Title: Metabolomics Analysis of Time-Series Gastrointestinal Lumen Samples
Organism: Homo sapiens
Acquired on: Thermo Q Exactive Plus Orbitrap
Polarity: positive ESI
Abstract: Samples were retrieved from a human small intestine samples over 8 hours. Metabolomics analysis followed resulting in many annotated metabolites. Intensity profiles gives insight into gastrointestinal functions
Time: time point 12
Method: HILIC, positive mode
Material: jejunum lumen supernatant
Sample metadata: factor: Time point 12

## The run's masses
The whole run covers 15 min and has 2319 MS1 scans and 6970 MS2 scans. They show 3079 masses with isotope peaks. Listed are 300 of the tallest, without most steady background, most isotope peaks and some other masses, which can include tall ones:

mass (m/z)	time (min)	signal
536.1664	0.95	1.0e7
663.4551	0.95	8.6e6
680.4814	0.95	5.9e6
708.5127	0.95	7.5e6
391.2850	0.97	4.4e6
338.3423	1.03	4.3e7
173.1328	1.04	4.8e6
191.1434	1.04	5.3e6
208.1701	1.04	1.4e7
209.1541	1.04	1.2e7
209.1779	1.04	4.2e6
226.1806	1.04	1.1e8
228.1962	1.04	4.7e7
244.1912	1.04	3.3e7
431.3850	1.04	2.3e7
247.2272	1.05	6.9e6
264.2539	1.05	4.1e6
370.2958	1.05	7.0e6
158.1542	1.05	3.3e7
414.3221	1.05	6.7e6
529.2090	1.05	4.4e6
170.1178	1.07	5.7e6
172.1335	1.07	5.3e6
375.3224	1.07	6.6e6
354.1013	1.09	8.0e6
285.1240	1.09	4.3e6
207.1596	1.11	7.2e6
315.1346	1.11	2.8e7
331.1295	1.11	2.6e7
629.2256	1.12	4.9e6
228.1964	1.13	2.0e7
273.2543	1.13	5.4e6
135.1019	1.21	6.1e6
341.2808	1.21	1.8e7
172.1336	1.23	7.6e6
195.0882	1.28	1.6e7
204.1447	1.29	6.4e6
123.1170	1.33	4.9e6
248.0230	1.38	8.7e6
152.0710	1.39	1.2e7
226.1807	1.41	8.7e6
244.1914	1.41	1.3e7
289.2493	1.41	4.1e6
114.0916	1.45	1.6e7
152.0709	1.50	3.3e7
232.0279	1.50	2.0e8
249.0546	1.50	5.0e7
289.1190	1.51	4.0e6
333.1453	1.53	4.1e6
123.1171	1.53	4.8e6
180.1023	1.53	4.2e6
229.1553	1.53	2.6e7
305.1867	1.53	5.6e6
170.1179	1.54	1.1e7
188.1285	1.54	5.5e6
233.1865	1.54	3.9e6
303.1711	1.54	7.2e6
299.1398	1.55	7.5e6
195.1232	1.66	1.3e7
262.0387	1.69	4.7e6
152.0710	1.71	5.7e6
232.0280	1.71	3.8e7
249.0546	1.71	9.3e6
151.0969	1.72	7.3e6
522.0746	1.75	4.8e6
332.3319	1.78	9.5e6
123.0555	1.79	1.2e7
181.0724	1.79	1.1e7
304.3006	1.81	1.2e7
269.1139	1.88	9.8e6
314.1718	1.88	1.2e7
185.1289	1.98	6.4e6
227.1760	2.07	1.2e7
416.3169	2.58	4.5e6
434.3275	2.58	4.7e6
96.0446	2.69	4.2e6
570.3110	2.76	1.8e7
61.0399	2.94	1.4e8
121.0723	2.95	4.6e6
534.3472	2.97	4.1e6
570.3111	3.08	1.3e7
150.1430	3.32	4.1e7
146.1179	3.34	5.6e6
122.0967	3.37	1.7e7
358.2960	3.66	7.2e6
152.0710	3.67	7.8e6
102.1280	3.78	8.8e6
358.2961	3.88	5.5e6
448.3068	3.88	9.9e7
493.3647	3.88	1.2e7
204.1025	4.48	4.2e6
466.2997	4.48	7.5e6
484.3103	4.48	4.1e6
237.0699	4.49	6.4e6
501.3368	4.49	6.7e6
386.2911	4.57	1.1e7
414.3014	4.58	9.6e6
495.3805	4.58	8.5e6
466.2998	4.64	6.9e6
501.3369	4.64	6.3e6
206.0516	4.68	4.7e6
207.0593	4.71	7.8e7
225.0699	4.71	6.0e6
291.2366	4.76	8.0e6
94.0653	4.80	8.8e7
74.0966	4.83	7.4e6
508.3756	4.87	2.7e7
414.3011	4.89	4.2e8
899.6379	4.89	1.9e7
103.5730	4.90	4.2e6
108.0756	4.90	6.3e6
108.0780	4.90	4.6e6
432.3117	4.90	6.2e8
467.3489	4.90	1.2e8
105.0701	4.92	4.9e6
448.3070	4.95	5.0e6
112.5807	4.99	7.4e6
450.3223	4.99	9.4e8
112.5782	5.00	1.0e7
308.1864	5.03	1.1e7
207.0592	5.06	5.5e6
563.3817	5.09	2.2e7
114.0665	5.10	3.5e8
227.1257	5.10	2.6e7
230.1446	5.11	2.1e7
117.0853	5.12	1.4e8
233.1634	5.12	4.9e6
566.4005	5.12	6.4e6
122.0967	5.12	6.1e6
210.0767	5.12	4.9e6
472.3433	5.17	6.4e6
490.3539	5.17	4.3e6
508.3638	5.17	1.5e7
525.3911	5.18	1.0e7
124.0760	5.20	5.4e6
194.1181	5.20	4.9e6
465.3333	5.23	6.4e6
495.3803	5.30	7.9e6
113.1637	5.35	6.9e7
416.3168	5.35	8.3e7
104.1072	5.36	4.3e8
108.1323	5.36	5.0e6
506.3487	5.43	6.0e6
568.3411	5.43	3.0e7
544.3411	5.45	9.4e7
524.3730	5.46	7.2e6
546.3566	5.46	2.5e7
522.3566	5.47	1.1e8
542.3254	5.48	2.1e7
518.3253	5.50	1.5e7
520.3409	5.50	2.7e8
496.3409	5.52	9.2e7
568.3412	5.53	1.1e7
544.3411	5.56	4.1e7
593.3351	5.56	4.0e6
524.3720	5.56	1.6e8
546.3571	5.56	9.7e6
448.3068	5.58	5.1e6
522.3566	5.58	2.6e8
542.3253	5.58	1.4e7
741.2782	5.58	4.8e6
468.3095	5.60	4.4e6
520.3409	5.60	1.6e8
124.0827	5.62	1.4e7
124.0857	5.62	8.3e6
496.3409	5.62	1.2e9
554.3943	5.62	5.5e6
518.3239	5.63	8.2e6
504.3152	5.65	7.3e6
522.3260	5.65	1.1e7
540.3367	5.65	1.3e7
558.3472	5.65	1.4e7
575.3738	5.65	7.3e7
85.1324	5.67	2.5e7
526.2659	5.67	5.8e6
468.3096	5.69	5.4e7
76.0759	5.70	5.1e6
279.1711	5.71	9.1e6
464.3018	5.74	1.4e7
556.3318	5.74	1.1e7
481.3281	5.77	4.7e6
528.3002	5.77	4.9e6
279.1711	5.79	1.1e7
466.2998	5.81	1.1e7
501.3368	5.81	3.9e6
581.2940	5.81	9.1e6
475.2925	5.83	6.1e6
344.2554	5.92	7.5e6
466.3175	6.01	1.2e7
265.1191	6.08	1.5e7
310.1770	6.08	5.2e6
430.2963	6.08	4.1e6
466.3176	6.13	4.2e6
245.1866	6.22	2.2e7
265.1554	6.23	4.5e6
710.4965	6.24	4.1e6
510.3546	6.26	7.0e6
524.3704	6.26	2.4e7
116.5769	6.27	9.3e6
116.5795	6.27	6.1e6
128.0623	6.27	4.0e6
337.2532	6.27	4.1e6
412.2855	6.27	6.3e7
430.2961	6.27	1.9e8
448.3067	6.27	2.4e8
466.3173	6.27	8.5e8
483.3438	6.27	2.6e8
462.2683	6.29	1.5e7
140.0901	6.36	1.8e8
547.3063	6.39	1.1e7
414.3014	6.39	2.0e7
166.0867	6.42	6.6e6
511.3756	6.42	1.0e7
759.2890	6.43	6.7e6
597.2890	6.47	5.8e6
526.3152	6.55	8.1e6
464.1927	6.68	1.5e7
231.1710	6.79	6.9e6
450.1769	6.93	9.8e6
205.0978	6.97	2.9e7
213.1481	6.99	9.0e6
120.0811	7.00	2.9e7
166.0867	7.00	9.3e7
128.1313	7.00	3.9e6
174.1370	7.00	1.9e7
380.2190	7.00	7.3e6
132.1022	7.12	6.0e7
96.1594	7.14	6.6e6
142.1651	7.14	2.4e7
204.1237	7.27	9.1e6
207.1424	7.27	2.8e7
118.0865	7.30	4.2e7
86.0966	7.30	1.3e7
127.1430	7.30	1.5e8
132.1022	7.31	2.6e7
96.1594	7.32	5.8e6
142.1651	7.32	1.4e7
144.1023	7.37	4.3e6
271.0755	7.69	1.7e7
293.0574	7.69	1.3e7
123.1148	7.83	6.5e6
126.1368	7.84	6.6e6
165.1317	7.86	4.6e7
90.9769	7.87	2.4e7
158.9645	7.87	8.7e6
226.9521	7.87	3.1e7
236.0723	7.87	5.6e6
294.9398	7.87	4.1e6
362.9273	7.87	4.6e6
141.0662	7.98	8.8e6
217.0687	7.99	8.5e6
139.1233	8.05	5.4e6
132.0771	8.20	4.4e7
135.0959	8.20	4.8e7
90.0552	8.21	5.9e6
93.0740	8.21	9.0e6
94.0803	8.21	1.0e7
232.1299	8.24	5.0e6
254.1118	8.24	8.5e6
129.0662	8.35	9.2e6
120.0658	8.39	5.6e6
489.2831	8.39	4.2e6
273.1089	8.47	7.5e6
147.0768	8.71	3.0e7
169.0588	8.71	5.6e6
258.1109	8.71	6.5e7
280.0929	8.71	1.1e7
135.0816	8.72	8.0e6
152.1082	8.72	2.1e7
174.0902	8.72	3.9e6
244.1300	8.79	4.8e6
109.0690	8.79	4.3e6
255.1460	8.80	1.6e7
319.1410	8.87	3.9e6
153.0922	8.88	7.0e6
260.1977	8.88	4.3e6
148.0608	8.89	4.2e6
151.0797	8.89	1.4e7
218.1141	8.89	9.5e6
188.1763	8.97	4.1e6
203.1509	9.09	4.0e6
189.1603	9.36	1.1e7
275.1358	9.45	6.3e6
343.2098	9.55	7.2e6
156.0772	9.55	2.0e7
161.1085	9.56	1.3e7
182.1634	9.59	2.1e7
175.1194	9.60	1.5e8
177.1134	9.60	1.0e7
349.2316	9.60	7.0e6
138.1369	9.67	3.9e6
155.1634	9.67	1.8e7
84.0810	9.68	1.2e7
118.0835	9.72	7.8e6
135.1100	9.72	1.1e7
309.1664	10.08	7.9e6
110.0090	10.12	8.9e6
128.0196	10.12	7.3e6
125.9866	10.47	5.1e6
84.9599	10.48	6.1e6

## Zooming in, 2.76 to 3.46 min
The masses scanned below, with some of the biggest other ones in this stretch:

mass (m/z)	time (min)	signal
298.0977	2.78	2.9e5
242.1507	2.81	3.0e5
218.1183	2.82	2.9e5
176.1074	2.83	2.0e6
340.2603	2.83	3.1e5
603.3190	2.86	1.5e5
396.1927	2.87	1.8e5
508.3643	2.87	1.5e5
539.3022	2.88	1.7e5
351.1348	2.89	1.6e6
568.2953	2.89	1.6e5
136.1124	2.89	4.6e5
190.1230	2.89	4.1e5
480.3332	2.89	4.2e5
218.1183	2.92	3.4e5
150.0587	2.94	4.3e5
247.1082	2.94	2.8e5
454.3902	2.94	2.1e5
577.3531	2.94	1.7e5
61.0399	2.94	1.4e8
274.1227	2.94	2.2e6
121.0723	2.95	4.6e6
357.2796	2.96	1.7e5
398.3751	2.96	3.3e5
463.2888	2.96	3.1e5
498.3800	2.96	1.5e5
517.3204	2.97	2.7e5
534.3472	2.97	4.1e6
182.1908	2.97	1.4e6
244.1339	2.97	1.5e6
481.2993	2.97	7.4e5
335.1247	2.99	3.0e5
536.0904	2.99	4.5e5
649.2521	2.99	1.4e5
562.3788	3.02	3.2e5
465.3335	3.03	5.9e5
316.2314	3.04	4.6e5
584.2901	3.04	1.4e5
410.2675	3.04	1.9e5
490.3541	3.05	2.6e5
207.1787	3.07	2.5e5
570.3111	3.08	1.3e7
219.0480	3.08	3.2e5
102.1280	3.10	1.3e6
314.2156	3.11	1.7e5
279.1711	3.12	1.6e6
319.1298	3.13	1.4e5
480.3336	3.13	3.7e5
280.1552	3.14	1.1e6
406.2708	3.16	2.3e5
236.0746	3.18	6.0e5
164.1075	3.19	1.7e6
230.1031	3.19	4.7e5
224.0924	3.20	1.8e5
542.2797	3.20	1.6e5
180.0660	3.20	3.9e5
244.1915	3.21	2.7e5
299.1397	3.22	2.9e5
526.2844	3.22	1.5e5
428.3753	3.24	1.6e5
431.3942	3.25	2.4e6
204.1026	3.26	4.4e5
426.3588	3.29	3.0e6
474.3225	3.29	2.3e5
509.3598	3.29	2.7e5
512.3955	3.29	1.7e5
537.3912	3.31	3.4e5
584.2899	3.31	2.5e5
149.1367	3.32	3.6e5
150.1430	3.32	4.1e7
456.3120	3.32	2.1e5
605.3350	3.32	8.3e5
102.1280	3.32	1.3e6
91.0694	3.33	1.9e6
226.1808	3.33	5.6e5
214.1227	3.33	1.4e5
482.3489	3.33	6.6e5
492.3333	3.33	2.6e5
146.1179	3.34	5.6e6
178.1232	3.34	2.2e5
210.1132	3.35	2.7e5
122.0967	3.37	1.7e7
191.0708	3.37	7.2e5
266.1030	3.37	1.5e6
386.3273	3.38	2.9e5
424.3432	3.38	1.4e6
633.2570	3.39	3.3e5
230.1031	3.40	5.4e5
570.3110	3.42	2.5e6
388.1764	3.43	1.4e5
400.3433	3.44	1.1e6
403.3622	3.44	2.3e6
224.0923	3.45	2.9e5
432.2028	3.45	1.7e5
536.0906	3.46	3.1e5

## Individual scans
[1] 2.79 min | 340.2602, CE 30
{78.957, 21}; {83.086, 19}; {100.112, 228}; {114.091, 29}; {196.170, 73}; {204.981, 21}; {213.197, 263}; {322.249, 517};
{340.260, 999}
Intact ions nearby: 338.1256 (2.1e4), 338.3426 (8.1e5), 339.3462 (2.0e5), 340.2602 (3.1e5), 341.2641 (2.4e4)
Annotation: Ion C18H34N3O3+, likely [M+H]+ of C18H33N3O3; structure open. Confidence 0.94. Likely class: Lactams.
Candidates for C18H33N3O3 [M+H]+, with the chance of each: O=C1CCCCCNC(=O)CCCCC(=O)NCCCCCCN1 (in silico), p=0.18 | O=C1CCCCCNC(=O)CCCCCNC(=O)CCCCCN1, p=0.16 | not listed, p=0.66
Peaks: 340.260 C18H34N3O3+ precursor | 322.249 C18H32N3O2+ loss of H2O | 213.197 C12H25N2O+ loss of C6H9NO2 | 196.170 C12H22NO+ loss of C6H12N2O2 | 114.091 C6H12NO+ | 100.112 C6H14N+

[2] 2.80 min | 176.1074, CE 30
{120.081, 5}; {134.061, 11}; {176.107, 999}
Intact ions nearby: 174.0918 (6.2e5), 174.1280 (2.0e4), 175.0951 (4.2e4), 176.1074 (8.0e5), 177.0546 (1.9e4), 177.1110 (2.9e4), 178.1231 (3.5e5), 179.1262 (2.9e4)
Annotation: Composition C11H14NO+; not identified further. Confidence 1.00.
Peaks: 176.107 C11H14NO+ precursor | 134.061 C8H8NO+ loss of C3H6 | 120.081 C8H10N+ loss of C3H4O

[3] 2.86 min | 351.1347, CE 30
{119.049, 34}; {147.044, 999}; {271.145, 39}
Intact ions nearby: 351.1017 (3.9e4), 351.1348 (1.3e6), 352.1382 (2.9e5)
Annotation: Ion C20H19N2O4+, likely [M+H]+ of C20H18N2O4; structure open. Confidence 1.00.
Candidates for C20H18N2O4 [M+H]+, with the chance of each: O=C(C=Cc1ccc(O)cc1)NC(Cc1c[nH]c2ccccc12)C(=O)O, p=0.38 | not listed, p=0.62
Peaks: 147.044 C9H7O2+

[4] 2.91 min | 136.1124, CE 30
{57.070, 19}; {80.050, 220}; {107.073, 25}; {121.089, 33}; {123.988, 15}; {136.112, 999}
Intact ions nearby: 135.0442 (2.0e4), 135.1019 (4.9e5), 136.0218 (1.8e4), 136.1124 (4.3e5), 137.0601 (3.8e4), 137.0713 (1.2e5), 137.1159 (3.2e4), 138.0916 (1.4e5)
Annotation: Composition C9H14N+; not identified further. Confidence 1.00.
Peaks: 136.112 C9H14N+ precursor | 121.089 C8H11N+• | 107.073 C7H9N+• | 80.050 C5H6N+ loss of C4H8 | 57.070 C4H9+ loss of C5H5N

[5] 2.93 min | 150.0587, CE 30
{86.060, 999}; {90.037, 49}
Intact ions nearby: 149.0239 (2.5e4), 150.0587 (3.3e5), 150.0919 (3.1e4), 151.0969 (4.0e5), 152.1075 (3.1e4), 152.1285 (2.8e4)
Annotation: Ion C5H12NO2S+, likely [M+H]+ of C5H11NO2S; structure open. Confidence 0.99.
Peaks: 90.037 C3H8NS+ loss of C2H4O2 | 86.060 C4H8NO+ loss of CH4OS

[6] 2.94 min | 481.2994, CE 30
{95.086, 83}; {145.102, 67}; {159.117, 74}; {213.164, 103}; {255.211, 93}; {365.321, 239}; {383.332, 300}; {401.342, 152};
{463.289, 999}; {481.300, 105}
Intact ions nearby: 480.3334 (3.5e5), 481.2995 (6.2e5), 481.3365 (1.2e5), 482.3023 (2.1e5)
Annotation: Composition C27H45O5S+; not identified further. Confidence 0.97.
Peaks: 481.300 C27H45O5S+ precursor | 463.289 C27H43O4S+ loss of H2O | 401.342 C27H45O2+ loss of SO3 | 383.332 C27H43O+ loss of H2O4S | 255.211 C19H27+ | 213.164 C16H21+ | 159.117 C12H15+ | 145.102 C11H13+ | 95.086 C7H11+

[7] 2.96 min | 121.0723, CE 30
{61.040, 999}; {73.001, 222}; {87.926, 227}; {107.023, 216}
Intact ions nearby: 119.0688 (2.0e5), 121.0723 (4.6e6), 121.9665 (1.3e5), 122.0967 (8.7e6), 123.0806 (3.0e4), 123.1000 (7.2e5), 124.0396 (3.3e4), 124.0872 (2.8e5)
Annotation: Composition C2H9N4O2+; not identified further. Confidence 0.92.

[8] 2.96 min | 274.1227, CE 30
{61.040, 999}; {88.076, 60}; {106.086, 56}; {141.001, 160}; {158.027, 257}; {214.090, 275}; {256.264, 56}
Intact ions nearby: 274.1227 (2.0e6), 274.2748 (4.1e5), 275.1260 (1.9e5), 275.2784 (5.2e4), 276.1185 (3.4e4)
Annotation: Ion C11H20N3O3S+; neutral C11H19N3O3S, RDBE 4; structure open.
Peaks: 214.090 C10H16NO2S+ loss of CH4N2O | 158.027 C6H8NO2S+ loss of C5H12N2O | 141.001 C6H5O2S+ loss of C5H15N3O | 106.086 C4H12NO2+ loss of C7H8N2OS | 88.076 C4H10NO+ loss of C7H10N2O2S

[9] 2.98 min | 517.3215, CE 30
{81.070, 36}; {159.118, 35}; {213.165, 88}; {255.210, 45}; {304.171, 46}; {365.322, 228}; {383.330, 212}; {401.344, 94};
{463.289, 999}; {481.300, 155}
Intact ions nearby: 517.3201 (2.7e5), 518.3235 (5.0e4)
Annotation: Ion C27H49O7S+, likely [M+H]+ of C27H48O7S; structure open. Confidence 0.83. Likely class: Steroids and steroid derivatives.
Candidates for C27H48O7S [M+H]+, with the chance of each: CC(CCCC(C)C1CCC2C3C(O)CC4CC(O)CCC4(C)C3CC(O)C12C)COS(=O)(=O)O (in silico), p=0.13 | not listed, p=0.87
Peaks: 481.300 C27H45O5S+ loss of 2 H2O | 463.289 C27H43O4S+ loss of 3 H2O | 213.165 C16H21+

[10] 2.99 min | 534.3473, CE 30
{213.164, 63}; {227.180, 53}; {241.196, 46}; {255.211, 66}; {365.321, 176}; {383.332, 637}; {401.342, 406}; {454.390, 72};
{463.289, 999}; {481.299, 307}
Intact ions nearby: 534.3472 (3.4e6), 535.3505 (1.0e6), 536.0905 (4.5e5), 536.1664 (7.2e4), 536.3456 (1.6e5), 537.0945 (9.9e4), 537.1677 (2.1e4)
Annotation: Comes out with scan 9, and together they fit one molecule, C27H48O7S, as [M+H]+ there and [M+NH4]+ here. So this ion is probably C27H52NO7S+.
Candidates for C27H48O7S [M+NH4]+, with the chance of each: CC(CCCC(C)C1CCC2C3C(O)CC4CC(O)CCC4(C)C3CC(O)C12C)COS(=O)(=O)O (in silico), p=0.13 | not listed, p=0.87
Peaks: 481.299 C27H45O5S+ loss of 2 H2O + NH3 | 463.289 C27H43O4S+ | 454.390 C27H52NO4+ loss of SO3 | 255.211 C19H27+ | 241.196 C18H25+ | 227.180 C17H23+ | 213.164 C16H21+

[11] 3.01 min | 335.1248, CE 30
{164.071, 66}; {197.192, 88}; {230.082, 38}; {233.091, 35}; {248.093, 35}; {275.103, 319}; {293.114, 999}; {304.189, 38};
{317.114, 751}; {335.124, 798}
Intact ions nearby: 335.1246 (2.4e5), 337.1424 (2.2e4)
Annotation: Composition C16H19N2O6+; not identified further. Confidence 0.99.
Peaks: 335.124 C16H19N2O6+ precursor | 317.114 C16H17N2O5+ loss of H2O | 293.114 C14H17N2O5+ loss of C2H2O | 275.103 C14H15N2O4+ loss of C2H4O2 | 164.071 C9H10NO2+ loss of C7H9NO4

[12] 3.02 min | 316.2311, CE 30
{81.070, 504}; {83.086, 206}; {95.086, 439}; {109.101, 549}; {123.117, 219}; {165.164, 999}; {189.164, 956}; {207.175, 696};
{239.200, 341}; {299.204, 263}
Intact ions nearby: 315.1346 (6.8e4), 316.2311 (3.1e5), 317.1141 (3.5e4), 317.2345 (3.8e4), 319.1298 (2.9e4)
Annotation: Mass differences fit NH3 to 299.204. Small ions: 165.164 C12H21+, 123.117 C9H15+, 109.101 C8H13+, 95.086 C7H11+, 83.086 C6H11+, 81.070 C6H9+. Formula candidates: C17H34NO2S+, score 0.45.

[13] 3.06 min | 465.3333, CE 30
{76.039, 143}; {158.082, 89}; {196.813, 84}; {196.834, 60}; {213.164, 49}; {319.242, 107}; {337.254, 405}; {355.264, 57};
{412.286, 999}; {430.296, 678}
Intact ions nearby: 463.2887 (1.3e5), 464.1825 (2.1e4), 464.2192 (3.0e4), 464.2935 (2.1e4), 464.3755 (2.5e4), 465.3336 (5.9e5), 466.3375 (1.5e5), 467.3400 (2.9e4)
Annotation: Composition C26H45N2O5+; not identified further. Confidence 1.00. Likely class: Steroids and steroid derivatives.
Peaks: 430.296 C26H40NO4+ loss of H2O + NH3 | 412.286 C26H38NO3+ loss of 2 H2O + NH3 | 355.264 C24H35O2+ | 337.254 C24H33O+ | 319.242 C24H31+ | 213.164 C16H21+ | 158.082 C7H12NO3+ | 76.039 C2H6NO2+

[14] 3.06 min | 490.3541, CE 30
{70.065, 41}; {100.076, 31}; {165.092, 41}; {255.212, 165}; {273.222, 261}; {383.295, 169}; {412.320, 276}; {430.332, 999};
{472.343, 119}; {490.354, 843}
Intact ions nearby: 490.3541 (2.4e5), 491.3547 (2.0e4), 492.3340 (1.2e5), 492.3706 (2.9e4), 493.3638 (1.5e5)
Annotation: Composition C29H48NO5+; not identified further. Confidence 0.99. Likely class: Steroids and steroid derivatives.
Peaks: 490.354 C29H48NO5+ precursor | 472.343 C29H46NO4+ loss of H2O | 430.332 C27H44NO3+ loss of C2H4O2 | 383.295 C26H39O2+ loss of C3H9NO3 | 273.222 C19H29O+ | 255.212 C19H27+ | 165.092 C10H13O2+ | 70.065 C4H8N+

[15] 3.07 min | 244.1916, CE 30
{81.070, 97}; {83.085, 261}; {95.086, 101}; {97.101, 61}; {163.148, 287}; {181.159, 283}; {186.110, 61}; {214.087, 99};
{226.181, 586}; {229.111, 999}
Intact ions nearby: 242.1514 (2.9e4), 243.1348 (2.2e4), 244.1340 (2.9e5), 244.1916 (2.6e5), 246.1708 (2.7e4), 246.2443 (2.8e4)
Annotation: Tentative composition C13H26NO3+. Confidence 0.82. The spectrum may be mixed.
Candidates for C13H25NO3 [M+H]+, with the chance of each: 12-formamidododecanoic acid, O=CNCCCCCCCCCCCC(=O)O, p=0.09 | N-Undecanoylglycine, CCCCCCCCCCC(=O)NCC(=O)O, p=0.03 | not listed, p=0.88
Peaks: 226.181 C13H24NO2+ loss of H2O | 181.159 C12H21O+ loss of CH5NO2 | 163.148 C12H19+ | 97.101 C7H13+ loss of C6H13NO3 | 95.086 C7H11+ loss of C6H15NO3 | 83.085 C6H11+ loss of C7H15NO3 | 81.070 C6H9+ loss of C7H17NO3

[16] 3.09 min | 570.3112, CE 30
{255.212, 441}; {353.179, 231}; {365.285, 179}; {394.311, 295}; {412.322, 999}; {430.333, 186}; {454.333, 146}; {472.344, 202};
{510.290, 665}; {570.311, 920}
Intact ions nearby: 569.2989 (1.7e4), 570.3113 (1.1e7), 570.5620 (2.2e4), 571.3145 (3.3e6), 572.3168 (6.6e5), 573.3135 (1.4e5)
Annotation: Ion C29H48NO8S+, likely [M+H]+ of C29H47NO8S; structure open. Confidence 0.96.
Peaks: 570.311 C29H48NO8S+ precursor | 510.290 C27H44NO6S+ loss of C2H4O2 | 472.344 C29H46NO4+ loss of H2O4S | 430.333 C27H44NO3+ loss of C2H4O5S | 412.322 C27H42NO2+ loss of C2H6O6S | 394.311 C27H40NO+ | 365.285 C26H37O+ | 353.179 C19H29O4S+ | 255.212 C19H27+

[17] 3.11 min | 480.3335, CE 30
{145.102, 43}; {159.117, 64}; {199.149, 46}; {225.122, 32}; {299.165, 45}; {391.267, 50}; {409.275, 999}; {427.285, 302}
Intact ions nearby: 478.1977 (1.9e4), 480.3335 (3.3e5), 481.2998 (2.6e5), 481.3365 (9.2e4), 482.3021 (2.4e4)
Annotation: Ion C27H46NO6+, likely [M+NH4]+ of C27H42O6; structure open. Confidence 0.89. Likely class: Steroids and steroid derivatives.
Peaks: 427.285 C27H39O4+ loss of 2 H2O + NH3 | 409.275 C27H37O3+ | 199.149 C15H19+ | 159.117 C12H15+ | 145.102 C11H13+

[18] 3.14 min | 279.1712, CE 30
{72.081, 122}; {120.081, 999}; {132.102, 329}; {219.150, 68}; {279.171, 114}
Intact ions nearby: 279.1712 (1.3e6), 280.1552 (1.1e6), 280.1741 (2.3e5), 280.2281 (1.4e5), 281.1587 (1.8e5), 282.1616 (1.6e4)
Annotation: Ion C15H23N2O3+, likely [M+H]+ of C15H22N2O3; structure open. Confidence 0.99. Likely class: Carboxylic acids and derivatives.
Candidates for C15H22N2O3 [M+H]+, with the chance of each: COC(=O)C(NC(=O)C(N)Cc1ccccc1)C(C)C (in silico), p=0.14 | not listed, p=0.86
Peaks: 279.171 C15H23N2O3+ precursor | 219.150 C13H19N2O+ loss of C2H4O2 | 132.102 C6H14NO2+ loss of C9H9NO | 120.081 C8H10N+ loss of C7H13NO3 | 72.081 C4H10N+

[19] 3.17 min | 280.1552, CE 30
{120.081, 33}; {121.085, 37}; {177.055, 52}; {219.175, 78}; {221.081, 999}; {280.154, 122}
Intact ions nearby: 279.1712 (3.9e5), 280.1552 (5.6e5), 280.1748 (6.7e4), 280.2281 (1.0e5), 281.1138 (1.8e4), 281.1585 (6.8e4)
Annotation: Ion C15H22NO4+, likely [M]+ of C15H22NO4; structure open. Confidence 0.98. Likely class: Cinnamic acids and derivatives.
Candidates for C15H22NO4 [M]+, with the chance of each: Feruloylcholine, COc1cc(C=CC(=O)OCC[N+](C)(C)C)ccc1O, p=0.46 | not listed, p=0.54
Peaks: 280.154 C15H22NO4+ precursor | 221.081 C12H13O4+ loss of C3H9N | 177.055 C10H9O3+ loss of C5H13NO

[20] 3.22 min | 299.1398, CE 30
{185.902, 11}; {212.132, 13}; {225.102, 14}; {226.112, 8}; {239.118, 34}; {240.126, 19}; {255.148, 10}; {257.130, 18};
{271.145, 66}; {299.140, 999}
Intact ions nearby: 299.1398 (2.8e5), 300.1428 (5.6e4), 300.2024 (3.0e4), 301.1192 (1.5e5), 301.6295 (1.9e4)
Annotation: Mass differences fit CO to 271.145, C2H2O to 257.130, C2H4O2 to 239.118. Formula candidates: C17H19N2O3+, score 0.93. If right, neutral C17H18N2O3, [M+H]+. Under C17H19N2O3+: fragment formulas: 271.145 C16H19N2O2+, 257.130 C15H17N2O2+, 239.118 C15H15N2O+, 225.102 C14H13N2O+.

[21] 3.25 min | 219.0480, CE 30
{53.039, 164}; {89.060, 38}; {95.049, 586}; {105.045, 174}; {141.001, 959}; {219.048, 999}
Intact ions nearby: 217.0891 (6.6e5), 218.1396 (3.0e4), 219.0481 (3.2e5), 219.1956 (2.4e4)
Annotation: Composition C12H11O2S+; not identified further. Confidence 1.00. Likely class: Benzene and substituted derivatives.
Peaks: 219.048 C12H11O2S+ precursor | 141.001 C6H5O2S+ loss of C6H6 | 95.049 C6H7O+ loss of C6H4OS | 53.039 C4H5+ loss of C8H6O2S

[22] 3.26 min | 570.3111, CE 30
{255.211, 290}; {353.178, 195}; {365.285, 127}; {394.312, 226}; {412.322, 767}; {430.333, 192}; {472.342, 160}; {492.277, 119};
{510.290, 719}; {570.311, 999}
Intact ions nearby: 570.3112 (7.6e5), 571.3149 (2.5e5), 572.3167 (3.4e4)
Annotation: Ion C29H48NO8S+, likely [M+H]+ of C29H47NO8S; structure open. Confidence 0.96. Likely class: Steroids and steroid derivatives.
Peaks: 570.311 C29H48NO8S+ precursor | 510.290 C27H44NO6S+ loss of C2H4O2 | 430.333 C27H44NO3+ loss of C2H4O5S | 412.322 C27H42NO2+ loss of C2H6O6S | 394.312 C27H40NO+ | 365.285 C26H37O+ | 353.178 C19H29O4S+ | 255.211 C19H27+

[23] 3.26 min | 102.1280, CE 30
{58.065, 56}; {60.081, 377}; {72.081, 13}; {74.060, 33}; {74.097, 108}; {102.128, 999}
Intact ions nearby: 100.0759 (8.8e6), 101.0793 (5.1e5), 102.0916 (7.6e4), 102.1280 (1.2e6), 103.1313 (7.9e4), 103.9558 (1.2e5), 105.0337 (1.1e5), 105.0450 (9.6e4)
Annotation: Composition C6H16N+; not identified further. Confidence 1.00. Likely class: Organonitrogen compounds.
Peaks: 102.128 C6H16N+ precursor | 74.097 C4H12N+ loss of C2H4 | 60.081 C3H10N+ loss of C3H6 | 58.065 C3H8N+ loss of C3H8

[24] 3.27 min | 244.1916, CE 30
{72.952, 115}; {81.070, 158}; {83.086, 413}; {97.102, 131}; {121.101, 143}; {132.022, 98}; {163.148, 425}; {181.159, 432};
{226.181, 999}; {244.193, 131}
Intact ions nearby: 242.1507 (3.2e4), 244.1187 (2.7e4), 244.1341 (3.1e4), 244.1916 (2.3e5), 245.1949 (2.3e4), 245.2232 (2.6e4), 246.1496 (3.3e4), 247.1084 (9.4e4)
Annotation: Ion C13H26NO3+, likely [M+H]+ of C13H25NO3; structure open. Confidence 0.94. Likely class: Fatty Acyls.
Candidates for C13H25NO3 [M+H]+, with the chance of each: 12-formamidododecanoic acid, O=CNCCCCCCCCCCCC(=O)O, p=0.16 | N-Undecanoylglycine, CCCCCCCCCCC(=O)NCC(=O)O, p=0.09 | 13-amino-13-oxotridecanoic acid, NC(=O)CCCCCCCCCCCC(=O)O (in silico), p=0.03 | not listed, p=0.72
Peaks: 244.193 C13H26NO3+ precursor | 226.181 C13H24NO2+ loss of H2O | 181.159 C12H21O+ loss of CH5NO2 | 163.148 C12H19+ | 121.101 C9H13+ | 97.102 C7H13+ loss of C6H13NO3 | 83.086 C6H11+ loss of C7H15NO3 | 81.070 C6H9+ loss of C7H17NO3

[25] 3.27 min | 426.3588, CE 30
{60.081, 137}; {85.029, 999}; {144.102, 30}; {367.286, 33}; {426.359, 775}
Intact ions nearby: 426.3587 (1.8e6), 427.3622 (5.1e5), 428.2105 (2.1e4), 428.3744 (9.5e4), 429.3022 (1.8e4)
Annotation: Composition C25H48NO4+; not identified further. Confidence 1.00. Likely class: Fatty Acyls.
Peaks: 426.359 C25H48NO4+ precursor | 85.029 C4H5O2+ | 60.081 C3H10N+

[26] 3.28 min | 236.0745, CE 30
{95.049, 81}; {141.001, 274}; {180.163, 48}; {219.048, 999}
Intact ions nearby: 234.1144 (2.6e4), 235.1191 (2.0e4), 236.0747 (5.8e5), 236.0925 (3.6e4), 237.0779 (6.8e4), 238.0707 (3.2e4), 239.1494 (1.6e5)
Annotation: C12H10O2S, seen as [M+NH4]+; assigned to Diphenylsulfone, O=S(=O)(c1ccccc1)c1ccccc1. Confidence 0.95. Likely class: Benzene and substituted derivatives.
Candidates for C12H10O2S [M+NH4]+, with the chance of each: Diphenylsulfone, O=S(=O)(c1ccccc1)c1ccccc1, p=0.95 | not listed, p=0.05
Peaks: 219.048 C12H11O2S+ loss of NH3 | 141.001 C6H5O2S+ loss of C6H9N | 95.049 C6H7O+ loss of C6H7NOS

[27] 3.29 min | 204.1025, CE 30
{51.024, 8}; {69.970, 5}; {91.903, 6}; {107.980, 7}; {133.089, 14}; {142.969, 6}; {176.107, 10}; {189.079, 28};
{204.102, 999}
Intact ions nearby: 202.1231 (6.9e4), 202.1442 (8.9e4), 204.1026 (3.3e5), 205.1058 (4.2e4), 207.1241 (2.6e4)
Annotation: Composition C12H14NO2+; not identified further. Confidence 0.99.
Candidates for C12H13NO2 [M+H]+, with the chance of each: 7-(Dimethylamino)-4-methylcoumarin, Cc1cc(=O)oc2cc(N(C)C)ccc12, p=0.40 | 6-methoxy-3,8-dimethyl-3H-quinolin-4-one, COc1cc(C)c2c(c1)C(=O)C(C)C=N2, p=0.05 | not listed, p=0.55
Peaks: 204.102 C12H14NO2+ precursor | 189.079 C11H11NO2+• | 176.107 C11H14NO+ loss of CO | 133.089 C9H11N+• | 51.024 C4H3+ loss of C8H11NO2

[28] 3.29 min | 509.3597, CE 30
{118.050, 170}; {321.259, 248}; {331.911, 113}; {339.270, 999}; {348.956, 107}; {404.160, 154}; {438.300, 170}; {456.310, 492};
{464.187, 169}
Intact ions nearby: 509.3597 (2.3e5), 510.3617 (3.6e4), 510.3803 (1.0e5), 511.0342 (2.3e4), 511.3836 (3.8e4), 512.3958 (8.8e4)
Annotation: Tentative composition C28H49N2O6+. Some main peaks are unassigned, so the spectrum may be mixed.

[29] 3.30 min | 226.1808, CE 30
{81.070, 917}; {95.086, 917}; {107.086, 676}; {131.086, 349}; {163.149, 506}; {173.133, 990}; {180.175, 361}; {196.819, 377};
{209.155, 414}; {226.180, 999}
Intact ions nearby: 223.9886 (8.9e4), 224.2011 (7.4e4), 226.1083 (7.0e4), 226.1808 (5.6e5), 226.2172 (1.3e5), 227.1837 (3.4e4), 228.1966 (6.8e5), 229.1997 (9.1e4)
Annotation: Composition C13H24NO2+; not identified further. Confidence 1.00.
Peaks: 226.180 C13H24NO2+ precursor | 209.155 C13H21O2+ loss of NH3 | 180.175 C12H22N+ loss of CH2O2 | 173.133 C13H17+ loss of 2 H2O + NH3 | 163.149 C12H19+ loss of CH5NO2 | 131.086 C10H11+ | 107.086 C8H11+ loss of C5H13NO2 | 95.086 C7H11+ loss of C6H13NO2 | 81.070 C6H9+ loss of C7H15NO2

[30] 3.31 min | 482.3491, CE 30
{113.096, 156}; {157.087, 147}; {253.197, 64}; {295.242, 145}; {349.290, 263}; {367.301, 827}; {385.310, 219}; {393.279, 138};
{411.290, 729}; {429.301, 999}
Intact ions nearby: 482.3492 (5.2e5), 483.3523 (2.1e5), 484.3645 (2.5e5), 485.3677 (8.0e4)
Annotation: Ion C27H48NO6+, likely [M+NH4]+ of C27H44O6; structure open. Confidence 0.91.
Candidates for C27H44O6 [M+NH4]+, with the chance of each: CC(C(=O)O)C(=O)CCC(C)C1CCC2C3C(O)CC4CC(O)CCC4(C)C3CC(O)C12C (in silico), p=0.09 | CC(CC=CC(CO)C(=O)O)C1CCC2C3C(O)CC4CC(O)CCC4(C)C3CC(O)C12C, p=0.04 | not listed, p=0.87
Peaks: 429.301 C27H41O4+ loss of 2 H2O + NH3 | 411.290 C27H39O3+ | 393.279 C27H37O2+ | 385.310 C26H41O2+ | 367.301 C26H39O+ | 349.290 C26H37+ | 157.087 C8H13O3+ | 113.096 C7H13O+

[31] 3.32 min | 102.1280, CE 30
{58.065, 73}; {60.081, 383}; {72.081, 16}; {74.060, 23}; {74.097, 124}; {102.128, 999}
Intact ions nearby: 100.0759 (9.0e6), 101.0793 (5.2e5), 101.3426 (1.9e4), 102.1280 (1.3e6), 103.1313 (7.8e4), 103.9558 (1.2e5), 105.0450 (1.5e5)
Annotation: Composition C6H16N+; not identified further. Confidence 1.00. Likely class: Organonitrogen compounds.
Peaks: 102.128 C6H16N+ precursor | 74.097 C4H12N+ loss of C2H4 | 72.081 C4H10N+ loss of C2H6 | 60.081 C3H10N+ loss of C3H6 | 58.065 C3H8N+ loss of C3H8

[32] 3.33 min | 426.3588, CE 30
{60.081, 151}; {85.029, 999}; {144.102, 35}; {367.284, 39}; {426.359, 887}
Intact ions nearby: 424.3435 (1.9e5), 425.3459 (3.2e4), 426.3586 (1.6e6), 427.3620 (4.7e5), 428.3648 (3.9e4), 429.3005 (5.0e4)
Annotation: Composition C25H48NO4+; not identified further. Confidence 1.00. Likely class: Fatty Acyls.
Peaks: 426.359 C25H48NO4+ precursor | 85.029 C4H5O2+ | 60.081 C3H10N+

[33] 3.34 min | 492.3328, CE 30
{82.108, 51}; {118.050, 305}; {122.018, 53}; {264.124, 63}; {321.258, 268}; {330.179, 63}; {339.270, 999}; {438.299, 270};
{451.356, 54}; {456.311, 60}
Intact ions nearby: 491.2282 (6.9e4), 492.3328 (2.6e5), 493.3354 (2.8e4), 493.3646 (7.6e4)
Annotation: Tentative composition C28H46NO6+. Confidence 0.84. Likely class: Steroids and steroid derivatives.
Peaks: 456.311 C28H42NO4+ loss of 2 H2O | 438.299 C25H42O6+• | 339.270 C24H35O+ loss of C4H11NO5 | 264.124 C14H18NO4+

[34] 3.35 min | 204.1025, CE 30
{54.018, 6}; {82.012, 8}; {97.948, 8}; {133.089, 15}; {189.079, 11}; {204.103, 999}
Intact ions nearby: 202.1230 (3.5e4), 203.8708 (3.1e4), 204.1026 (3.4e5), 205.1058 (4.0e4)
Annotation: Composition C12H14NO2+; not identified further. Confidence 1.00.
Candidates for C12H13NO2 [M+H]+, with the chance of each: 7-(Dimethylamino)-4-methylcoumarin, Cc1cc(=O)oc2cc(N(C)C)ccc12, p=0.27 | 4,6-dimethyl-7-(methylamino)chromen-2-one, CNc1cc2oc(=O)cc(C)c2cc1C, p=0.09 | 6-(dimethylamino)-3-methylchromen-2-one, Cc1cc2cc(N(C)C)ccc2oc1=O, p=0.04 | not listed, p=0.60
Peaks: 204.103 C12H14NO2+ precursor | 189.079 C11H11NO2+•

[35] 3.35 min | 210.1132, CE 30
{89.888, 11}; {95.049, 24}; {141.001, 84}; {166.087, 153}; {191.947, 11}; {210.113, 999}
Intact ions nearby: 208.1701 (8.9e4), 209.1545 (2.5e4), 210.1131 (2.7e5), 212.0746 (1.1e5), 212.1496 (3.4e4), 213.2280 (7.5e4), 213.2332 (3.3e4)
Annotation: Composition C11H16NO3+; not identified further. Confidence 0.92.
Peaks: 210.113 C11H16NO3+ precursor | 166.087 C9H12NO2+ loss of C2H4O | 95.049 C6H7O+ loss of C5H9NO2

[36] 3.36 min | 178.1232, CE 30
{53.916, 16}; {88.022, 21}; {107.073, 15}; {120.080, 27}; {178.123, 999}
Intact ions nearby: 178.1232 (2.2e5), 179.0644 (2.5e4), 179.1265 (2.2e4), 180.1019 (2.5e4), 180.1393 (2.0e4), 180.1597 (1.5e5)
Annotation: Ion C11H16NO+, likely [M+H]+ of C11H15NO; structure open. Confidence 0.81.
Candidates for C11H15NO [M+H]+, with the chance of each: 1-(3-ethyl-6,7-dihydro-5H-pyrrolizin-1-yl)ethanone, CCc1cc(C(C)=O)c2n1CCC2, p=0.24 | not listed, p=0.76
Peaks: 178.123 C11H16NO+ precursor | 120.080 C8H10N+ loss of C3H6O | 107.073 C7H9N+•

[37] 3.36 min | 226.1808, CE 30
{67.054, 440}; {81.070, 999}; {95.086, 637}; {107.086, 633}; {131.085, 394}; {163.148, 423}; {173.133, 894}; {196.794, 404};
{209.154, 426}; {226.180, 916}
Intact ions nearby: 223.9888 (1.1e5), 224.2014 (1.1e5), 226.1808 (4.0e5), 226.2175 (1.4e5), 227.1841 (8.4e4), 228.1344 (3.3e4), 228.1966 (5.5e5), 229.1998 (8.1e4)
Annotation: Composition C13H24NO2+; not identified further. Confidence 1.00.
Peaks: 226.180 C13H24NO2+ precursor | 209.154 C13H21O2+ loss of NH3 | 173.133 C13H17+ loss of 2 H2O + NH3 | 163.148 C12H19+ loss of CH5NO2 | 131.085 C10H11+ | 107.086 C8H11+ loss of C5H13NO2 | 95.086 C7H11+ loss of C6H13NO2 | 81.070 C6H9+ loss of C7H15NO2 | 67.054 C5H7+ loss of C8H17NO2

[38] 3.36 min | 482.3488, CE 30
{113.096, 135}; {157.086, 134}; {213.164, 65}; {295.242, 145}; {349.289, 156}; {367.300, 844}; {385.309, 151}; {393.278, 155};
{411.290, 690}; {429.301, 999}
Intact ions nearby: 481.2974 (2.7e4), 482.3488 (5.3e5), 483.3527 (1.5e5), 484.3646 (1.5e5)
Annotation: Ion C27H48NO6+, likely [M+NH4]+ of C27H44O6; structure open. Confidence 0.92. Likely class: Steroids and steroid derivatives.
Candidates for C27H44O6 [M+NH4]+, with the chance of each: CC(C(=O)O)C(=O)CCC(C)C1CCC2C3C(O)CC4CC(O)CCC4(C)C3CC(O)C12C (in silico), p=0.09 | CC(CC=CC(CO)C(=O)O)C1CCC2C3C(O)CC4CC(O)CCC4(C)C3CC(O)C12C, p=0.04 | not listed, p=0.87
Peaks: 429.301 C27H41O4+ loss of 2 H2O + NH3 | 411.290 C27H39O3+ | 367.300 C26H39O+ | 349.289 C26H37+ | 213.164 C16H21+ | 157.086 C8H13O3+ | 113.096 C7H13O+

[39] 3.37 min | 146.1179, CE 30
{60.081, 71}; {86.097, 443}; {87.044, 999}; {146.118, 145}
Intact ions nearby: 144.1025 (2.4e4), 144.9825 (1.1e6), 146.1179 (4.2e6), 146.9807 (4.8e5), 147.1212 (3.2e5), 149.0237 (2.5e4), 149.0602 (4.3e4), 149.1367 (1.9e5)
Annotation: Composition C7H16NO2+; not identified further. Confidence 1.00. Likely class: Carboxylic acids and derivatives.
Peaks: 146.118 C7H16NO2+ precursor | 87.044 C4H7O2+ loss of C3H9N | 86.097 C5H12N+ loss of C2H4O2 | 60.081 C3H10N+ loss of C4H6O2

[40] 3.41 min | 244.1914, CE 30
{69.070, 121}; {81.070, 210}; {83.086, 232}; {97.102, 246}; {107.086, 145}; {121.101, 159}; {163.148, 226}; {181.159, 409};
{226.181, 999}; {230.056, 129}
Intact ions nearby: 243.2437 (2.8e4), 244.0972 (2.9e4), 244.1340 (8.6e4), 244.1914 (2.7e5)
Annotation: Ion C13H26NO3+, likely [M+H]+ of C13H25NO3; structure open. Confidence 0.94. Likely class: Fatty Acyls.
Candidates for C13H25NO3 [M+H]+, with the chance of each: 12-formamidododecanoic acid, O=CNCCCCCCCCCCCC(=O)O, p=0.16 | N-Undecanoylglycine, CCCCCCCCCCC(=O)NCC(=O)O, p=0.09 | 13-amino-13-oxotridecanoic acid, NC(=O)CCCCCCCCCCCC(=O)O (in silico), p=0.03 | not listed, p=0.72
Peaks: 226.181 C13H24NO2+ loss of H2O | 181.159 C12H21O+ loss of CH5NO2 | 163.148 C12H19+ | 121.101 C9H13+ | 107.086 C8H11+ | 97.102 C7H13+ loss of C6H13NO3 | 83.086 C6H11+ loss of C7H15NO3 | 81.070 C6H9+ loss of C7H17NO3 | 69.070 C5H9+ loss of C8H17NO3

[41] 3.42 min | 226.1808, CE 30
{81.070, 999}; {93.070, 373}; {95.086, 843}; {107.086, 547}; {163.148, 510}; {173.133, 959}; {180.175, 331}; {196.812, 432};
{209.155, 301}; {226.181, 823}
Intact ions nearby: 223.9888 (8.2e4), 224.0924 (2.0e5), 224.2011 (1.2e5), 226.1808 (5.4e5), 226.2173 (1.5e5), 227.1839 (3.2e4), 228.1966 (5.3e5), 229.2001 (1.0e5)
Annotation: Composition C13H24NO2+; not identified further. Confidence 1.00.
Peaks: 226.181 C13H24NO2+ precursor | 209.155 C13H21O2+ loss of NH3 | 180.175 C12H22N+ loss of CH2O2 | 173.133 C13H17+ loss of 2 H2O + NH3 | 163.148 C12H19+ loss of CH5NO2 | 107.086 C8H11+ loss of C5H13NO2 | 95.086 C7H11+ loss of C6H13NO2 | 93.070 C7H9+ loss of C6H15NO2 | 81.070 C6H9+ loss of C7H15NO2

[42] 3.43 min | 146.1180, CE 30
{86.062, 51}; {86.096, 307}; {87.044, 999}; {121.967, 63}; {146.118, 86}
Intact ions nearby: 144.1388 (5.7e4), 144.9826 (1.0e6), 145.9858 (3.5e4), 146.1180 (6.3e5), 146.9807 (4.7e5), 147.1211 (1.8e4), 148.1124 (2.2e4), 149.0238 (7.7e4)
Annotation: Composition C7H16NO2+; not identified further. Confidence 1.00.
Candidates, with the chance of each: Acetylcholine, CC(=O)OCC[N+](C)(C)C as [M]+, p=0.22 | 2-[ethyl(methyl)amino]ethyl acetate, CCN(C)CCOC(C)=O as [M+H]+, p=0.07 | not listed, p=0.71
Peaks: 146.118 C7H16NO2+ precursor | 87.044 C4H7O2+ loss of C3H9N | 86.096 C5H12N+ loss of C2H4O2

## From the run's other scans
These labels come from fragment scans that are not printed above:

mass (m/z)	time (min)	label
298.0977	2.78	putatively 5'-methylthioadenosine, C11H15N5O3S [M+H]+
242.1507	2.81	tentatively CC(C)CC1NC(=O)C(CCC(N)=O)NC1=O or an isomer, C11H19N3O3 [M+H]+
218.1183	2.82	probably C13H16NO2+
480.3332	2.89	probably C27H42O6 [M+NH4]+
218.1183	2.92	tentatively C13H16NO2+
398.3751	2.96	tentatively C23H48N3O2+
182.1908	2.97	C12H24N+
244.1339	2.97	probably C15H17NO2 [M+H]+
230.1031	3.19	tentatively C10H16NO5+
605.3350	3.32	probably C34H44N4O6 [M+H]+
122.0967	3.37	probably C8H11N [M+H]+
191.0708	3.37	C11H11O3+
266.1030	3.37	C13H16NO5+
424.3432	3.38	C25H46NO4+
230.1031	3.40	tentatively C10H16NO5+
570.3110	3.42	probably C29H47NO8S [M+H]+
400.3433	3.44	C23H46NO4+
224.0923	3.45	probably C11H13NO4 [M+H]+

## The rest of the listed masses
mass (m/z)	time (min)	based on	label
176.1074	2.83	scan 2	C11H14NO+
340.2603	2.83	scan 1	probably C18H33N3O3 [M+H]+
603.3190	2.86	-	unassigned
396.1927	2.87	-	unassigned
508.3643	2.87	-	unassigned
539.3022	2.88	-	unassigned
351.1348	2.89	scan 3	probably C20H18N2O4 [M+H]+
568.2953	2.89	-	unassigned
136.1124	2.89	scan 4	C9H14N+
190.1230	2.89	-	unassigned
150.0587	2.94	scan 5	probably C5H11NO2S [M+H]+
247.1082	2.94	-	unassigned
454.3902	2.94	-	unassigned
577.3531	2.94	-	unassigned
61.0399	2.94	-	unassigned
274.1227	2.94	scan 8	C11H20N3O3S+
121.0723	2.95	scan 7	C2H9N4O2+
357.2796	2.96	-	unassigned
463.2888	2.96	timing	probably an in-source fragment of the molecule that gives 534.3472 (C27H48O7S)
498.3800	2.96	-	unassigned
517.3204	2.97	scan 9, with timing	probably [M+H]+ of the molecule that gives 534.3472 (C27H48O7S)
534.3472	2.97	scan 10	probably C27H48O7S [M+NH4]+
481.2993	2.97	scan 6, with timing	probably [M+H-2H2O]+ of the molecule that gives 534.3472 (C27H48O7S)
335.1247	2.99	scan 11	C16H19N2O6+
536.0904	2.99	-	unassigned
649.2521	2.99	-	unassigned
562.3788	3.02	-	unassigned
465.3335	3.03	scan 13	C26H45N2O5+
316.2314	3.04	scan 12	unassigned
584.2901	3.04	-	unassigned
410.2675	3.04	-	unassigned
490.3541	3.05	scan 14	C29H48NO5+
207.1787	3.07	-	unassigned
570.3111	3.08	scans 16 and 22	probably C29H47NO8S [M+H]+
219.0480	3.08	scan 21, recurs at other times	C12H11O2S+ (perhaps background, or a peak's tail)
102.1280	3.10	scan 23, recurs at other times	C6H16N+ (perhaps background, or a peak's tail)
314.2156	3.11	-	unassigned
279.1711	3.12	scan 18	probably C15H22N2O3 [M+H]+
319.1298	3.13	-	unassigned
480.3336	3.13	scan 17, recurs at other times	probably C27H42O6 [M+NH4]+ (perhaps background, or a peak's tail)
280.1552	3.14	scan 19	probably C15H22NO4 [M]+
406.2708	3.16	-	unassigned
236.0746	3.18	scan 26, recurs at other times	Diphenylsulfone, C12H10O2S [M+NH4]+, usually a lab contaminant (perhaps background, or a peak's tail)
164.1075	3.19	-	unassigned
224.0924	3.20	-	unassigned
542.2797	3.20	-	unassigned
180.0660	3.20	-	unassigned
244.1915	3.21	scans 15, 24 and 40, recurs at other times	probably C13H25NO3 [M+H]+ (perhaps background, or a peak's tail)
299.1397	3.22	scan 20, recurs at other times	unassigned (perhaps background, or a peak's tail)
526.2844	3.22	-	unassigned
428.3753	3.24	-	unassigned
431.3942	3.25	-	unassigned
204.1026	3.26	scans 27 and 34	C12H14NO2+
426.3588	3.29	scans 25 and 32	C25H48NO4+
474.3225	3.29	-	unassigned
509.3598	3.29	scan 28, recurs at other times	tentatively C28H49N2O6+ (the spectrum may be mixed) (perhaps background, or a peak's tail)
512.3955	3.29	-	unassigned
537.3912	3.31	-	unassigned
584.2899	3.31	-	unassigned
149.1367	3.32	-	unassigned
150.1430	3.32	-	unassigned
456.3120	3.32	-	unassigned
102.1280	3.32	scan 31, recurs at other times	C6H16N+ (perhaps background, or a peak's tail)
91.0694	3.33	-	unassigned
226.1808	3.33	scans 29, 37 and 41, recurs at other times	C13H24NO2+ (perhaps background, or a peak's tail)
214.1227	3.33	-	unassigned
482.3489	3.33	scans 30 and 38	probably C27H44O6 [M+NH4]+
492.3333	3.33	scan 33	tentatively C28H46NO6+
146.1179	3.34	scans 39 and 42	C7H16NO2+
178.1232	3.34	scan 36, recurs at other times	probably C11H15NO [M+H]+ (perhaps background, or a peak's tail)
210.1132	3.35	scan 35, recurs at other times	C11H16NO3+ (perhaps background, or a peak's tail)
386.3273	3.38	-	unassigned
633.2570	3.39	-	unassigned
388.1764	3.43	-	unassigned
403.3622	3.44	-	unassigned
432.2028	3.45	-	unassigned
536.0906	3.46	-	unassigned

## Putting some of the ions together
- At 2.97 min, 4 masses probably come from one molecule, C27H48O7S: 534.3472 [M+NH4]+, 517.3204 [M+H]+, 481.2993 [M+H-2H2O]+ and 463.2888 fragment.